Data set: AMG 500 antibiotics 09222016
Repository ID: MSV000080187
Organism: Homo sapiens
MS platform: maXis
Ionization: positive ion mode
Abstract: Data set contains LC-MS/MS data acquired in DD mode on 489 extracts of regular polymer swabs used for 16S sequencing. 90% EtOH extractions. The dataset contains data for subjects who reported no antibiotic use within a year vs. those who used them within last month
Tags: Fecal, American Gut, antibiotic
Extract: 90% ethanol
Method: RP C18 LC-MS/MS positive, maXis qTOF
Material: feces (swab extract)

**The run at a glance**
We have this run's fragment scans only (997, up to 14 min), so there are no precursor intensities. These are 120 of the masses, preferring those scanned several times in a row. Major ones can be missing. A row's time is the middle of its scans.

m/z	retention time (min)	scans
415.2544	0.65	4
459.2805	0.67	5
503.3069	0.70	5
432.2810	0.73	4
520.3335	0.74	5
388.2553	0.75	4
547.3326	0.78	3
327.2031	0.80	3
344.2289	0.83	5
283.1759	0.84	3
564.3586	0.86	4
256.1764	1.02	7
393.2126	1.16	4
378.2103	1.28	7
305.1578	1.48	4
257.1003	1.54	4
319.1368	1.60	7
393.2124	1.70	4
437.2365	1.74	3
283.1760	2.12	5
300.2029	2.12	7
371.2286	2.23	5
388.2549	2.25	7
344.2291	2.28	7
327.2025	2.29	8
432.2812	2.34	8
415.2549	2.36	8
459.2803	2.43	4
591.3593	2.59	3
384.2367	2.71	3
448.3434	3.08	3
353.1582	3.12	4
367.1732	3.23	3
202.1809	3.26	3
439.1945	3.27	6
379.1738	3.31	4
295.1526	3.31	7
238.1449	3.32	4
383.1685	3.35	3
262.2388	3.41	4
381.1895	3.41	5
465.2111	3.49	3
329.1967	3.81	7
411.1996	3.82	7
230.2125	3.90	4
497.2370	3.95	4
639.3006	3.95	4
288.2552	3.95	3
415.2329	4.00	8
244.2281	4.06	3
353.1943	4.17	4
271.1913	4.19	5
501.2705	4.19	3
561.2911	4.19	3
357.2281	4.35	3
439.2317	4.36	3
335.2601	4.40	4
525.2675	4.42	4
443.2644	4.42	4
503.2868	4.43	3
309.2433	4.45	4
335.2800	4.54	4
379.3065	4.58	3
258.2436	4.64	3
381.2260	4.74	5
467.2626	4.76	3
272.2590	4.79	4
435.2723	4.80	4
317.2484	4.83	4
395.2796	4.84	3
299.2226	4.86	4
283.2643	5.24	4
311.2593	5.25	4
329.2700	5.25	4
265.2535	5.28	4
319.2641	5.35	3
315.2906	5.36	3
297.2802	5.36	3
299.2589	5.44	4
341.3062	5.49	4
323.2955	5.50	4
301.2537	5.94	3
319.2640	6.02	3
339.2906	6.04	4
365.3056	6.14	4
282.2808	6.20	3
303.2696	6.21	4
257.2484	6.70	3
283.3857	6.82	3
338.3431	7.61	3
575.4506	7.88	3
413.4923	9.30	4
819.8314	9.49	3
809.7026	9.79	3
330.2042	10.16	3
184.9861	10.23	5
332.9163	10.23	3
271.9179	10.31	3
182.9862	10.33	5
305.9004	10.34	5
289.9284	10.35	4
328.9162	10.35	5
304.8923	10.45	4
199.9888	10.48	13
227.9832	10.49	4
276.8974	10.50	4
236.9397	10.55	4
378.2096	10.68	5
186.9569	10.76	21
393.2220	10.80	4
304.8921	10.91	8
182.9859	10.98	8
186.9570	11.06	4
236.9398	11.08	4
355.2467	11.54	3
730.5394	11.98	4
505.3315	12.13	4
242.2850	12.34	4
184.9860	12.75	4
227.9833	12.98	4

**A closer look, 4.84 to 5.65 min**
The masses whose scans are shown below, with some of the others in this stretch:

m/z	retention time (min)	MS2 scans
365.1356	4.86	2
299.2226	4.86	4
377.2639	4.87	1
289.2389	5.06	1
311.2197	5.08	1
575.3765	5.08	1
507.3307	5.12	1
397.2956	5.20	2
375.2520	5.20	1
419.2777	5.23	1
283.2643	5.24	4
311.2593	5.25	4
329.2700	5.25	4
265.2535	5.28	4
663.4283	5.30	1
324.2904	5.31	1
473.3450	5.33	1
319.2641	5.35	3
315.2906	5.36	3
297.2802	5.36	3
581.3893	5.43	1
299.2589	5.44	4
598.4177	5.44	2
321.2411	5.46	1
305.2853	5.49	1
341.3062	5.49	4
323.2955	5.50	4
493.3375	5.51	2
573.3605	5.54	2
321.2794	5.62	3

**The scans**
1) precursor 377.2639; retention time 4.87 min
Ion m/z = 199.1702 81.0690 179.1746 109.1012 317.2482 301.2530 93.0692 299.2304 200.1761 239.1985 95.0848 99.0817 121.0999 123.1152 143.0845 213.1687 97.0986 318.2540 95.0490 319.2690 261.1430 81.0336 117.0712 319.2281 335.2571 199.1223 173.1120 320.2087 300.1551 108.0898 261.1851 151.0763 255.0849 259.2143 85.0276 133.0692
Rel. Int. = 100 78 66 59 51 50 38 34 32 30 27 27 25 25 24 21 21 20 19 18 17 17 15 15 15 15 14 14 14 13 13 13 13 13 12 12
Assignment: Fragments with one fitting formula: 151.0763 C9H11O2+, 109.1012 C8H13+, 95.0848 C7H11+, 93.0692 C7H9+, 85.0276 C4H5O2+. Formula: undetermined. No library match.

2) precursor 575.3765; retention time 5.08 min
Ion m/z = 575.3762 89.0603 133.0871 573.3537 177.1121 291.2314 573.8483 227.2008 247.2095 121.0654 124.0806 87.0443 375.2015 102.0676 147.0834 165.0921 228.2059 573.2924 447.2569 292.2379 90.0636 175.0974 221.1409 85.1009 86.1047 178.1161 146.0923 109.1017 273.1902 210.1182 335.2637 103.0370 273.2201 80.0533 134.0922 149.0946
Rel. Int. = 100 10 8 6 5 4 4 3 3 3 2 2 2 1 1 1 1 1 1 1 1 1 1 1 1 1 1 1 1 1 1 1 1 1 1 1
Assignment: Fragments with one fitting formula: 165.0921 C10H13O2+, 121.0654 C8H9O+, 109.1017 C8H13+, 89.0603 C4H9O2+, 87.0443 C4H7O2+, 85.1009 C6H13+. Formula: undetermined. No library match.

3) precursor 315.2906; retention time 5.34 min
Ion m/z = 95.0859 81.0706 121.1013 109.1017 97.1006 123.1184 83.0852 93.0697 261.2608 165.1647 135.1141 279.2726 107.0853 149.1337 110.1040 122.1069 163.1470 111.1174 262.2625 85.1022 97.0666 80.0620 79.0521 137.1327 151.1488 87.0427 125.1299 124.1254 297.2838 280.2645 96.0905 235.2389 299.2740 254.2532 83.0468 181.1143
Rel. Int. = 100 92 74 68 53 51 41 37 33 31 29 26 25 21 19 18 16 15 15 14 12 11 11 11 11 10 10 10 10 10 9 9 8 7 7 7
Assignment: Likely formula C19H38O3 ([M+H]+, ion C19H39O3+). Confidence 0.94.
Fragment ions: 81.0706 C6H9+; 83.0852 C6H11+; 85.1022 C6H13+; 93.0697 C7H9+; 95.0859 C7H11+; 97.1006 C7H13+; 107.0853 C8H11+; 109.1017 C8H13+; 111.1174 C8H15+; 121.1013 C9H13+; 137.1327 C10H17+; 151.1488 C11H19+; 165.1647 C12H21+

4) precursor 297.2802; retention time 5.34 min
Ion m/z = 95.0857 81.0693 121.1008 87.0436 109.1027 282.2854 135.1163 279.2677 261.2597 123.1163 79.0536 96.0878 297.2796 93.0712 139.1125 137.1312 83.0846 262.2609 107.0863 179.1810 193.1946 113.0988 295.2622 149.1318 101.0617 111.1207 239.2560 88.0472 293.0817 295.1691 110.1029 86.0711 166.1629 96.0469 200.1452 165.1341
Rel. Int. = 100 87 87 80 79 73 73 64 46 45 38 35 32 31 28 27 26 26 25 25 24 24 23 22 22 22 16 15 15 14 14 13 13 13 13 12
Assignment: Comes out with scan 3, and together they fit one molecule, C19H38O3, as [M+H]+ there and [M+H-H2O]+ here. So this ion is probably C19H37O2+.
Fragment ions: 79.0536 C6H7+; 81.0693 C6H9+; 83.0846 C6H11+; 87.0436 C4H7O2+; 95.0857 C7H11+; 107.0863 C8H11+; 121.1008 C9H13+; 123.1163 C9H15+; 135.1163 C10H15+; 139.1125 C9H15O+; 149.1318 C11H17+; 193.1946 C14H25+; 279.2677 C19H35O+ loss of H2O; 297.2796 C19H37O2+ precursor

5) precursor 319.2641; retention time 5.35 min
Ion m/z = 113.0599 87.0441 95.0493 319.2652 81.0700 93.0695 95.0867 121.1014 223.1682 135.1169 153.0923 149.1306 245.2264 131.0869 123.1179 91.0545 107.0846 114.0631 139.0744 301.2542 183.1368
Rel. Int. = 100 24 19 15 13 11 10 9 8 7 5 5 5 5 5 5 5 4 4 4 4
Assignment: Composition C21H35O2+; not identified further. Confidence 1.00.
Fragment ions: 81.0700 C6H9+; 87.0441 C4H7O2+; 91.0545 C7H7+; 93.0695 C7H9+; 95.0493 C6H7O+; 107.0846 C8H11+; 113.0599 C6H9O2+; 121.1014 C9H13+; 123.1179 C9H15+; 135.1169 C10H15+; 139.0744 C8H11O2+; 183.1368 C11H19O2+; 223.1682 C14H23O2+ loss of C7H12; 245.2264 C18H29+ loss of C3H6O2; 301.2542 C21H33O+ loss of H2O; 319.2652 C21H35O2+ precursor

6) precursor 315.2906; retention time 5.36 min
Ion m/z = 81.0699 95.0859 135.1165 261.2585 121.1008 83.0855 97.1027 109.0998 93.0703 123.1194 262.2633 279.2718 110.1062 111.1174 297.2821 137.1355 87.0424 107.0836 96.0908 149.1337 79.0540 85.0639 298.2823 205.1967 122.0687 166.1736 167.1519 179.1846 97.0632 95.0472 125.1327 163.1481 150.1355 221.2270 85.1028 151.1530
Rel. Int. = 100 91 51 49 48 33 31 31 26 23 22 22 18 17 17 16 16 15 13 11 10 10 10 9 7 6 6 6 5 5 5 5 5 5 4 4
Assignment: Likely formula C19H38O3 ([M+H]+, ion C19H39O3+). Confidence 0.92.
Fragment ions: 79.0540 C6H7+; 81.0699 C6H9+; 83.0855 C6H11+; 85.0639 C5H9O+; 93.0703 C7H9+; 95.0859 C7H11+; 111.1174 C8H15+; 121.1008 C9H13+; 125.1327 C9H17+; 135.1165 C10H15+; 163.1481 C12H19+; 221.2270 C16H29+; 261.2585 C19H33+ loss of 3 H2O

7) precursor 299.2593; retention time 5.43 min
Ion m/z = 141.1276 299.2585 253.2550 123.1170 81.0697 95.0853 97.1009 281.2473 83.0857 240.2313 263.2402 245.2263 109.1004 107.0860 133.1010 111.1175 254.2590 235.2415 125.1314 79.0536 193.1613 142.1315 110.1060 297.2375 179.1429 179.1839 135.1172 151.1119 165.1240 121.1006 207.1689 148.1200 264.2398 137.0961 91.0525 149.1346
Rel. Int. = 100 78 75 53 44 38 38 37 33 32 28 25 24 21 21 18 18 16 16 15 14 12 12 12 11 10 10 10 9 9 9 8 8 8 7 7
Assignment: Composition C18H35O3+; not identified further. Confidence 1.00.
Fragment ions: 79.0536 C6H7+; 81.0697 C6H9+; 83.0857 C6H11+; 95.0853 C7H11+; 97.1009 C7H13+; 107.0860 C8H11+; 109.1004 C8H13+; 111.1175 C8H15+; 121.1006 C9H13+; 123.1170 C9H15+; 133.1010 C10H13+; 135.1172 C10H15+; 137.0961 C9H13O+; 141.1276 C9H17O+; 151.1119 C10H15O+; 235.2415 C17H31+ loss of CH2O2 + H2O; 245.2263 C18H29+ loss of 3 H2O; 281.2473 C18H33O2+ loss of H2O; 299.2585 C18H35O3+ precursor

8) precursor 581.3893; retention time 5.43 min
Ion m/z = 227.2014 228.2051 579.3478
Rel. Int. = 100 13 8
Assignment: Tentatively CCCCCCCCCCCC(=O)OCCOCCOCCOCCOCCOCCOCCOCCC(=O)O or a related isomer (C29H56O11, [M+H]+). Confidence 0.51.
Fragment ions: 227.2014 C14H27O2+
Chance of each structure for C29H56O11 [M+H]+: CCCCCCCCCCCC(=O)OCCOCCOCCOCCOCCOCCOCCOCCC(=O)O (0.19); CCCCCCCCCCCC(=O)OCCOCCOCCOCCOCCOCCOCCOCC(=O)OC (0.14); other (0.67)

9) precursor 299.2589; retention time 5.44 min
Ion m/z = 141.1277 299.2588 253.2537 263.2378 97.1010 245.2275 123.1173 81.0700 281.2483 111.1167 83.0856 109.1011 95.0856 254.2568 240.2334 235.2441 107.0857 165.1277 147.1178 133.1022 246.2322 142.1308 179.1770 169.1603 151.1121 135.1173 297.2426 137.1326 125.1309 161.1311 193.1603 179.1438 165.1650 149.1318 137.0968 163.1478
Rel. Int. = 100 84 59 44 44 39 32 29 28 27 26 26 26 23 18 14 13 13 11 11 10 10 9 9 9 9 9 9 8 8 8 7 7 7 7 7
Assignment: Composition C18H35O3+; not identified further. Confidence 1.00. Likely class: Fatty Acyls.
Fragment ions: 81.0700 C6H9+; 83.0856 C6H11+; 95.0856 C7H11+; 97.1010 C7H13+; 107.0857 C8H11+; 109.1011 C8H13+; 111.1167 C8H15+; 123.1173 C9H15+; 133.1022 C10H13+; 135.1173 C10H15+; 137.0968 C9H13O+; 137.1326 C10H17+; 141.1277 C9H17O+; 147.1178 C11H15+; 149.1318 C11H17+; 151.1121 C10H15O+; 163.1478 C12H19+; 245.2275 C18H29+ loss of 3 H2O; 253.2537 C17H33O+ loss of CH2O2; 263.2378 C18H31O+ loss of 2 H2O; 281.2483 C18H33O2+ loss of H2O; 299.2588 C18H35O3+ precursor

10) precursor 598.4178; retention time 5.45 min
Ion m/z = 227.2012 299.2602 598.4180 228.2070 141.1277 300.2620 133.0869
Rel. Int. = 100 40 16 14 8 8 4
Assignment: Elutes with scan 8, and the two masses fit one molecule, C29H56O11, as [M+H]+ there and [M+NH4]+ here. That would make the ion C29H60NO11+.
Fragment ions: 133.0869 C6H13O3+; 141.1277 C9H17O+; 227.2012 C14H27O2+; 299.2602 C21H33N+•; 598.4180 C29H60NO11+ precursor

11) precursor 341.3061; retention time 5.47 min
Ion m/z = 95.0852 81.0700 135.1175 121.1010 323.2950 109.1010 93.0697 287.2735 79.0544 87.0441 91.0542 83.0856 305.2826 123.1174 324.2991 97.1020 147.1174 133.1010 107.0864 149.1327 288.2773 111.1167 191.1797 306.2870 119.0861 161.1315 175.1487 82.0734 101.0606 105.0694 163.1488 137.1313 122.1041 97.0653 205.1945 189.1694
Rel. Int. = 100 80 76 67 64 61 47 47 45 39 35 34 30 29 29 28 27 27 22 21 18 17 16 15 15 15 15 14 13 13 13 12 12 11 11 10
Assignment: Likely formula C21H40O3 ([M+H]+, ion C21H41O3+). Confidence 0.90.
Fragment ions: 79.0544 C6H7+; 81.0700 C6H9+; 83.0856 C6H11+; 87.0441 C4H7O2+; 91.0542 C7H7+; 93.0697 C7H9+; 95.0852 C7H11+; 97.0653 C6H9O+; 97.1020 C7H13+; 101.0606 C5H9O2+; 105.0694 C8H9+; 107.0864 C8H11+; 109.1010 C8H13+; 111.1167 C8H15+; 119.0861 C9H11+; 121.1010 C9H13+; 123.1174 C9H15+; 133.1010 C10H13+; 135.1175 C10H15+; 147.1174 C11H15+; 149.1327 C11H17+; 161.1315 C12H17+; 163.1488 C12H19+; 175.1487 C13H19+; 287.2735 C21H35+ loss of 3 H2O; 305.2826 C21H37O+ loss of 2 H2O; 323.2950 C21H39O2+ loss of H2O

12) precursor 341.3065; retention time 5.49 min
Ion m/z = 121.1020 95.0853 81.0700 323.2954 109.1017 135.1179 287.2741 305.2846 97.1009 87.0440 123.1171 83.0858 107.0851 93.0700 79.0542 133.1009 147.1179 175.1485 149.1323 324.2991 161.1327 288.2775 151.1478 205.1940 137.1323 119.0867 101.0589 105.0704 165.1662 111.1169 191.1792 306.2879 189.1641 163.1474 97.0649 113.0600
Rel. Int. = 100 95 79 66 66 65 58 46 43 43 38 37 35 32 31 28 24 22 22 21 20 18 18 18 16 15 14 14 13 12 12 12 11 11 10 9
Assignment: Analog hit: Lactobacillic acid | CCCCCCC1CC1CCCCCCCCCC(=O)O | [M+H]+ | delta +44.0262 | +C2H4O. Formula C21H40O3, [M+H]+. The link is tentative.
Fragment ions: 79.0542 C6H7+; 81.0700 C6H9+; 83.0858 C6H11+; 93.0700 C7H9+; 95.0853 C7H11+; 97.0649 C6H9O+; 97.1009 C7H13+; 107.0851 C8H11+; 109.1017 C8H13+; 111.1169 C8H15+; 121.1020 C9H13+; 123.1171 C9H15+; 135.1179 C10H15+; 137.1323 C10H17+; 149.1323 C11H17+; 151.1478 C11H19+; 163.1474 C12H19+; 305.2846 C21H37O+ loss of 2 H2O; 323.2954 C21H39O2+ loss of H2O

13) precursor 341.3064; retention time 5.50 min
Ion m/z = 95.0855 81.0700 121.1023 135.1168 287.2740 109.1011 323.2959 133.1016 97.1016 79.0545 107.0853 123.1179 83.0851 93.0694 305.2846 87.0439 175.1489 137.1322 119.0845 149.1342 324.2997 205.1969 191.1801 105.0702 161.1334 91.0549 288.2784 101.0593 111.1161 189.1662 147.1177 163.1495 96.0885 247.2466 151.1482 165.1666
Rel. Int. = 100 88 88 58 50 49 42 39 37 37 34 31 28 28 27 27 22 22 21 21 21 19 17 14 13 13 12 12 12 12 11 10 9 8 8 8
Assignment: Likely formula C21H40O3 ([M+H]+, ion C21H41O3+). Confidence 0.90.
Fragment ions: 79.0545 C6H7+; 81.0700 C6H9+; 83.0851 C6H11+; 87.0439 C4H7O2+; 91.0549 C7H7+; 93.0694 C7H9+; 95.0855 C7H11+; 97.1016 C7H13+; 101.0593 C5H9O2+; 105.0702 C8H9+; 107.0853 C8H11+; 109.1011 C8H13+; 111.1161 C8H15+; 119.0845 C9H11+; 123.1179 C9H15+; 133.1016 C10H13+; 135.1168 C10H15+; 137.1322 C10H17+; 147.1177 C11H15+; 151.1482 C11H19+; 161.1334 C12H17+; 175.1489 C13H19+; 287.2740 C21H35+ loss of 3 H2O; 305.2846 C21H37O+ loss of 2 H2O; 323.2959 C21H39O2+ loss of H2O

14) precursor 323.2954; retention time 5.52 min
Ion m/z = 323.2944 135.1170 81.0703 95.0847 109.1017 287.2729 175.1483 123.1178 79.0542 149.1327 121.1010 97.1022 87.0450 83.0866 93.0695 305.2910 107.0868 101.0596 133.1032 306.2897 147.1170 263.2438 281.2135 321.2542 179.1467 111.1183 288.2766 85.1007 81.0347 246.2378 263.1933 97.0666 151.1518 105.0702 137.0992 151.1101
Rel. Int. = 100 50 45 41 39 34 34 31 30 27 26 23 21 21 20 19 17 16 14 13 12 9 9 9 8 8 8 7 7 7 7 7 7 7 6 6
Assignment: Comes out with scan 11, and together they fit one molecule, C21H40O3, as [M+H]+ there and [M+H-H2O]+ here. That would make the ion C21H39O2+.
Fragment ions: 79.0542 C6H7+; 81.0703 C6H9+; 83.0866 C6H11+; 85.1007 C6H13+; 87.0450 C4H7O2+; 93.0695 C7H9+; 95.0847 C7H11+; 97.1022 C7H13+; 101.0596 C5H9O2+; 105.0702 C8H9+; 109.1017 C8H13+; 121.1010 C9H13+; 123.1178 C9H15+; 135.1170 C10H15+; 147.1170 C11H15+; 149.1327 C11H17+; 175.1483 C13H19+; 287.2729 C21H35+ loss of 2 H2O; 323.2944 C21H39O2+ precursor

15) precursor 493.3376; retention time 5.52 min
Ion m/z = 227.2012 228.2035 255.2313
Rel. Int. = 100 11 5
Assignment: Best ion formula, uncertain: C25H49O9+. Confidence 0.89.
Fragment ions: 227.2012 C14H27O2+; 255.2313 C16H31O2+

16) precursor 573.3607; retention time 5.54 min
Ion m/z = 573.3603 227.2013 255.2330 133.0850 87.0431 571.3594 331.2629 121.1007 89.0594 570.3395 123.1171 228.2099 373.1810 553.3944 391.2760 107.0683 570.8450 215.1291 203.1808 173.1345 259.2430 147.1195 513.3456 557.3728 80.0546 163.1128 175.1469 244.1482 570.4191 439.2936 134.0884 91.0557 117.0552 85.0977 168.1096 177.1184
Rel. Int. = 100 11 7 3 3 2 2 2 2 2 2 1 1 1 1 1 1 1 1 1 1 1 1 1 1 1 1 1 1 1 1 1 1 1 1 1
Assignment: Likely formula C28H54O10 ([M+Na]+, ion C28H54NaO10+). This scan alone may not settle the call. Confidence 0.84.
Fragment ions: 87.0431 C4H7O2+; 89.0594 C4H9O2+; 117.0552 C5H9O3+; 121.1007 C9H13+; 123.1171 C9H15+; 133.0850 C6H13O3+; 163.1128 C11H15O+; 215.1291 C11H19O4+; 227.2013 C14H27O2+; 255.2330 C16H31O2+; 259.2430 C19H31+; 331.2629 C20H36NaO2+; 373.1810 C16H30NaO8+; 513.3456 C28H49O8+; 573.3603 C28H54NaO10+ precursor
Chance of each structure for C28H54O10 [M+Na]+: CCCCCCCCCCCCCC(=O)OCCOCCOCCOCCOCCOCCOCC(=O)O (in silico) (0.18); other (0.82)

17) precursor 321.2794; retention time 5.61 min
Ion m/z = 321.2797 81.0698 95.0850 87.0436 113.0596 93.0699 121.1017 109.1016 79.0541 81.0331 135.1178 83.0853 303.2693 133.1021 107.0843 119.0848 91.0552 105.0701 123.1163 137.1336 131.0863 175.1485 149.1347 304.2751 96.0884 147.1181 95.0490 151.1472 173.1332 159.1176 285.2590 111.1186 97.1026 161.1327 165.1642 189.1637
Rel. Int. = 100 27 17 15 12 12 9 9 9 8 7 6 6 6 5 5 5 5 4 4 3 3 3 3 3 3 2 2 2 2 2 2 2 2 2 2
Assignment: Composition C21H37O2+; not identified further. Confidence 1.00.
Fragment ions: 79.0541 C6H7+; 81.0331 C5H5O+; 81.0698 C6H9+; 83.0853 C6H11+; 87.0436 C4H7O2+; 91.0552 C7H7+; 93.0699 C7H9+; 95.0490 C6H7O+; 95.0850 C7H11+; 105.0701 C8H9+; 109.1016 C8H13+; 113.0596 C6H9O2+; 119.0848 C9H11+; 121.1017 C9H13+; 123.1163 C9H15+; 131.0863 C10H11+; 133.1021 C10H13+; 135.1178 C10H15+; 151.1472 C11H19+; 159.1176 C12H15+; 161.1327 C12H17+; 165.1642 C12H21+; 173.1332 C13H17+; 175.1485 C13H19+; 189.1637 C14H21+; 285.2590 C21H33+ loss of 2 H2O; 303.2693 C21H35O+ loss of H2O; 321.2797 C21H37O2+ precursor

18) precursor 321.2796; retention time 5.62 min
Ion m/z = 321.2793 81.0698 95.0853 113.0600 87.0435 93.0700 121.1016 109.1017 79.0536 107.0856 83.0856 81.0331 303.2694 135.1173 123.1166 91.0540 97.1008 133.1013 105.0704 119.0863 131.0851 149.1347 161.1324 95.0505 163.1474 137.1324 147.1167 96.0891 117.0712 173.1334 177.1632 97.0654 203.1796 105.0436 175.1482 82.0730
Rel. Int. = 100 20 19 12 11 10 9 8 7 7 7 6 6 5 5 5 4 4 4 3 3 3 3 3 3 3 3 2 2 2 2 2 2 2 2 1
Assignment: Composition C21H37O2+; not identified further. Confidence 1.00.
Fragment ions: 79.0536 C6H7+; 81.0331 C5H5O+; 81.0698 C6H9+; 83.0856 C6H11+; 87.0435 C4H7O2+; 91.0540 C7H7+; 93.0700 C7H9+; 95.0853 C7H11+; 97.0654 C6H9O+; 97.1008 C7H13+; 105.0704 C8H9+; 107.0856 C8H11+; 109.1017 C8H13+; 113.0600 C6H9O2+; 119.0863 C9H11+; 121.1016 C9H13+; 123.1166 C9H15+; 131.0851 C10H11+; 133.1013 C10H13+; 135.1173 C10H15+; 137.1324 C10H17+; 147.1167 C11H15+; 161.1324 C12H17+; 163.1474 C12H19+; 173.1334 C13H17+; 175.1482 C13H19+; 177.1632 C13H21+; 203.1796 C15H23+; 303.2694 C21H35O+ loss of H2O; 321.2793 C21H37O2+ precursor

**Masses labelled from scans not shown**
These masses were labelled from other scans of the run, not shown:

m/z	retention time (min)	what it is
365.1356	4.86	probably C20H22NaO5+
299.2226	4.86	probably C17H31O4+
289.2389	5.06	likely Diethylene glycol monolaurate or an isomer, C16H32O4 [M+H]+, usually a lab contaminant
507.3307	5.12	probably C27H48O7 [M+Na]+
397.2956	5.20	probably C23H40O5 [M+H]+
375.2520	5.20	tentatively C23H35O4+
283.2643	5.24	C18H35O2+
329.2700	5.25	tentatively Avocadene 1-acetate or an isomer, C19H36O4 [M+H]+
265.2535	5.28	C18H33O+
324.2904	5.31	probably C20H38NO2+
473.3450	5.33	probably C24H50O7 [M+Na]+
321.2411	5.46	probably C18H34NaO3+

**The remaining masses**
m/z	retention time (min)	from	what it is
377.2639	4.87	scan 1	unknown
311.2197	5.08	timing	probably [M+Na]+ of the molecule that gives 289.2389 (likely Diethylene glycol monolaurate or an isomer), usually a lab contaminant
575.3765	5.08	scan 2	unknown
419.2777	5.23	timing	probably [M+Na]+ of the molecule that gives 397.2956 (C23H40O5)
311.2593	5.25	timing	probably [M+H-H2O]+ of the molecule that gives 329.2700 (tentatively Avocadene 1-acetate or an isomer)
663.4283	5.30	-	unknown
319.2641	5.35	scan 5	C21H35O2+
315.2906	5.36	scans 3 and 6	probably C19H38O3 [M+H]+
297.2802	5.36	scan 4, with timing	probably [M+H-H2O]+ of the molecule that gives 315.2906 (C19H38O3)
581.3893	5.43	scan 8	tentatively CCCCCCCCCCCC(=O)OCCOCCOCCOCCOCCOCCOCCOCCC(=O)O or an isomer, C29H56O11 [M+H]+, usually a lab contaminant
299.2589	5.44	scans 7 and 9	C18H35O3+
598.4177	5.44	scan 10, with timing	probably [M+NH4]+ of the molecule that gives 581.3893 (C29H56O11), usually a lab contaminant
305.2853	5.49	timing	probably [M+H-2H2O]+ of the molecule that gives 341.3062 (C21H40O3)
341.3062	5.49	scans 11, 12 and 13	probably C21H40O3 [M+H]+
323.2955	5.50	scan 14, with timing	probably [M+H-H2O]+ of the molecule that gives 341.3062 (C21H40O3)
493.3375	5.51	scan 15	tentatively C25H49O9+
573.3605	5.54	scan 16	probably C28H54O10 [M+Na]+
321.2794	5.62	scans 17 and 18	C21H37O2+

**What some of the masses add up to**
- At 5.06 min, 2 masses probably come from one molecule, likely Diethylene glycol monolaurate or an isomer (C16H32O4), usually a lab contaminant: 289.2389 [M+H]+ and 311.2197 [M+Na]+.
- At 5.20 min, 2 masses probably come from one molecule, C23H40O5: 397.2956 [M+H]+ and 419.2777 [M+Na]+.
- At 5.25 min, 2 masses probably come from one molecule, tentatively Avocadene 1-acetate or an isomer (C19H36O4): 329.2700 [M+H]+ and 311.2593 [M+H-H2O]+.
- At 5.36 min, 2 masses probably come from one molecule, C19H38O3: 315.2906 [M+H]+ and 297.2802 [M+H-H2O]+.
- At 5.43 min, 2 masses probably come from one molecule, tentatively CCCCCCCCCCCC(=O)OCCOCCOCCOCCOCCOCCOCCOCCC(=O)O or an isomer (C29H56O11), usually a lab contaminant: 581.3893 [M+H]+ and 598.4177 [M+NH4]+.
- At 5.49 min, 3 masses probably come from one molecule, C21H40O3: 341.3062 [M+H]+, 323.2955 [M+H-H2O]+ and 305.2853 [M+H-2H2O]+.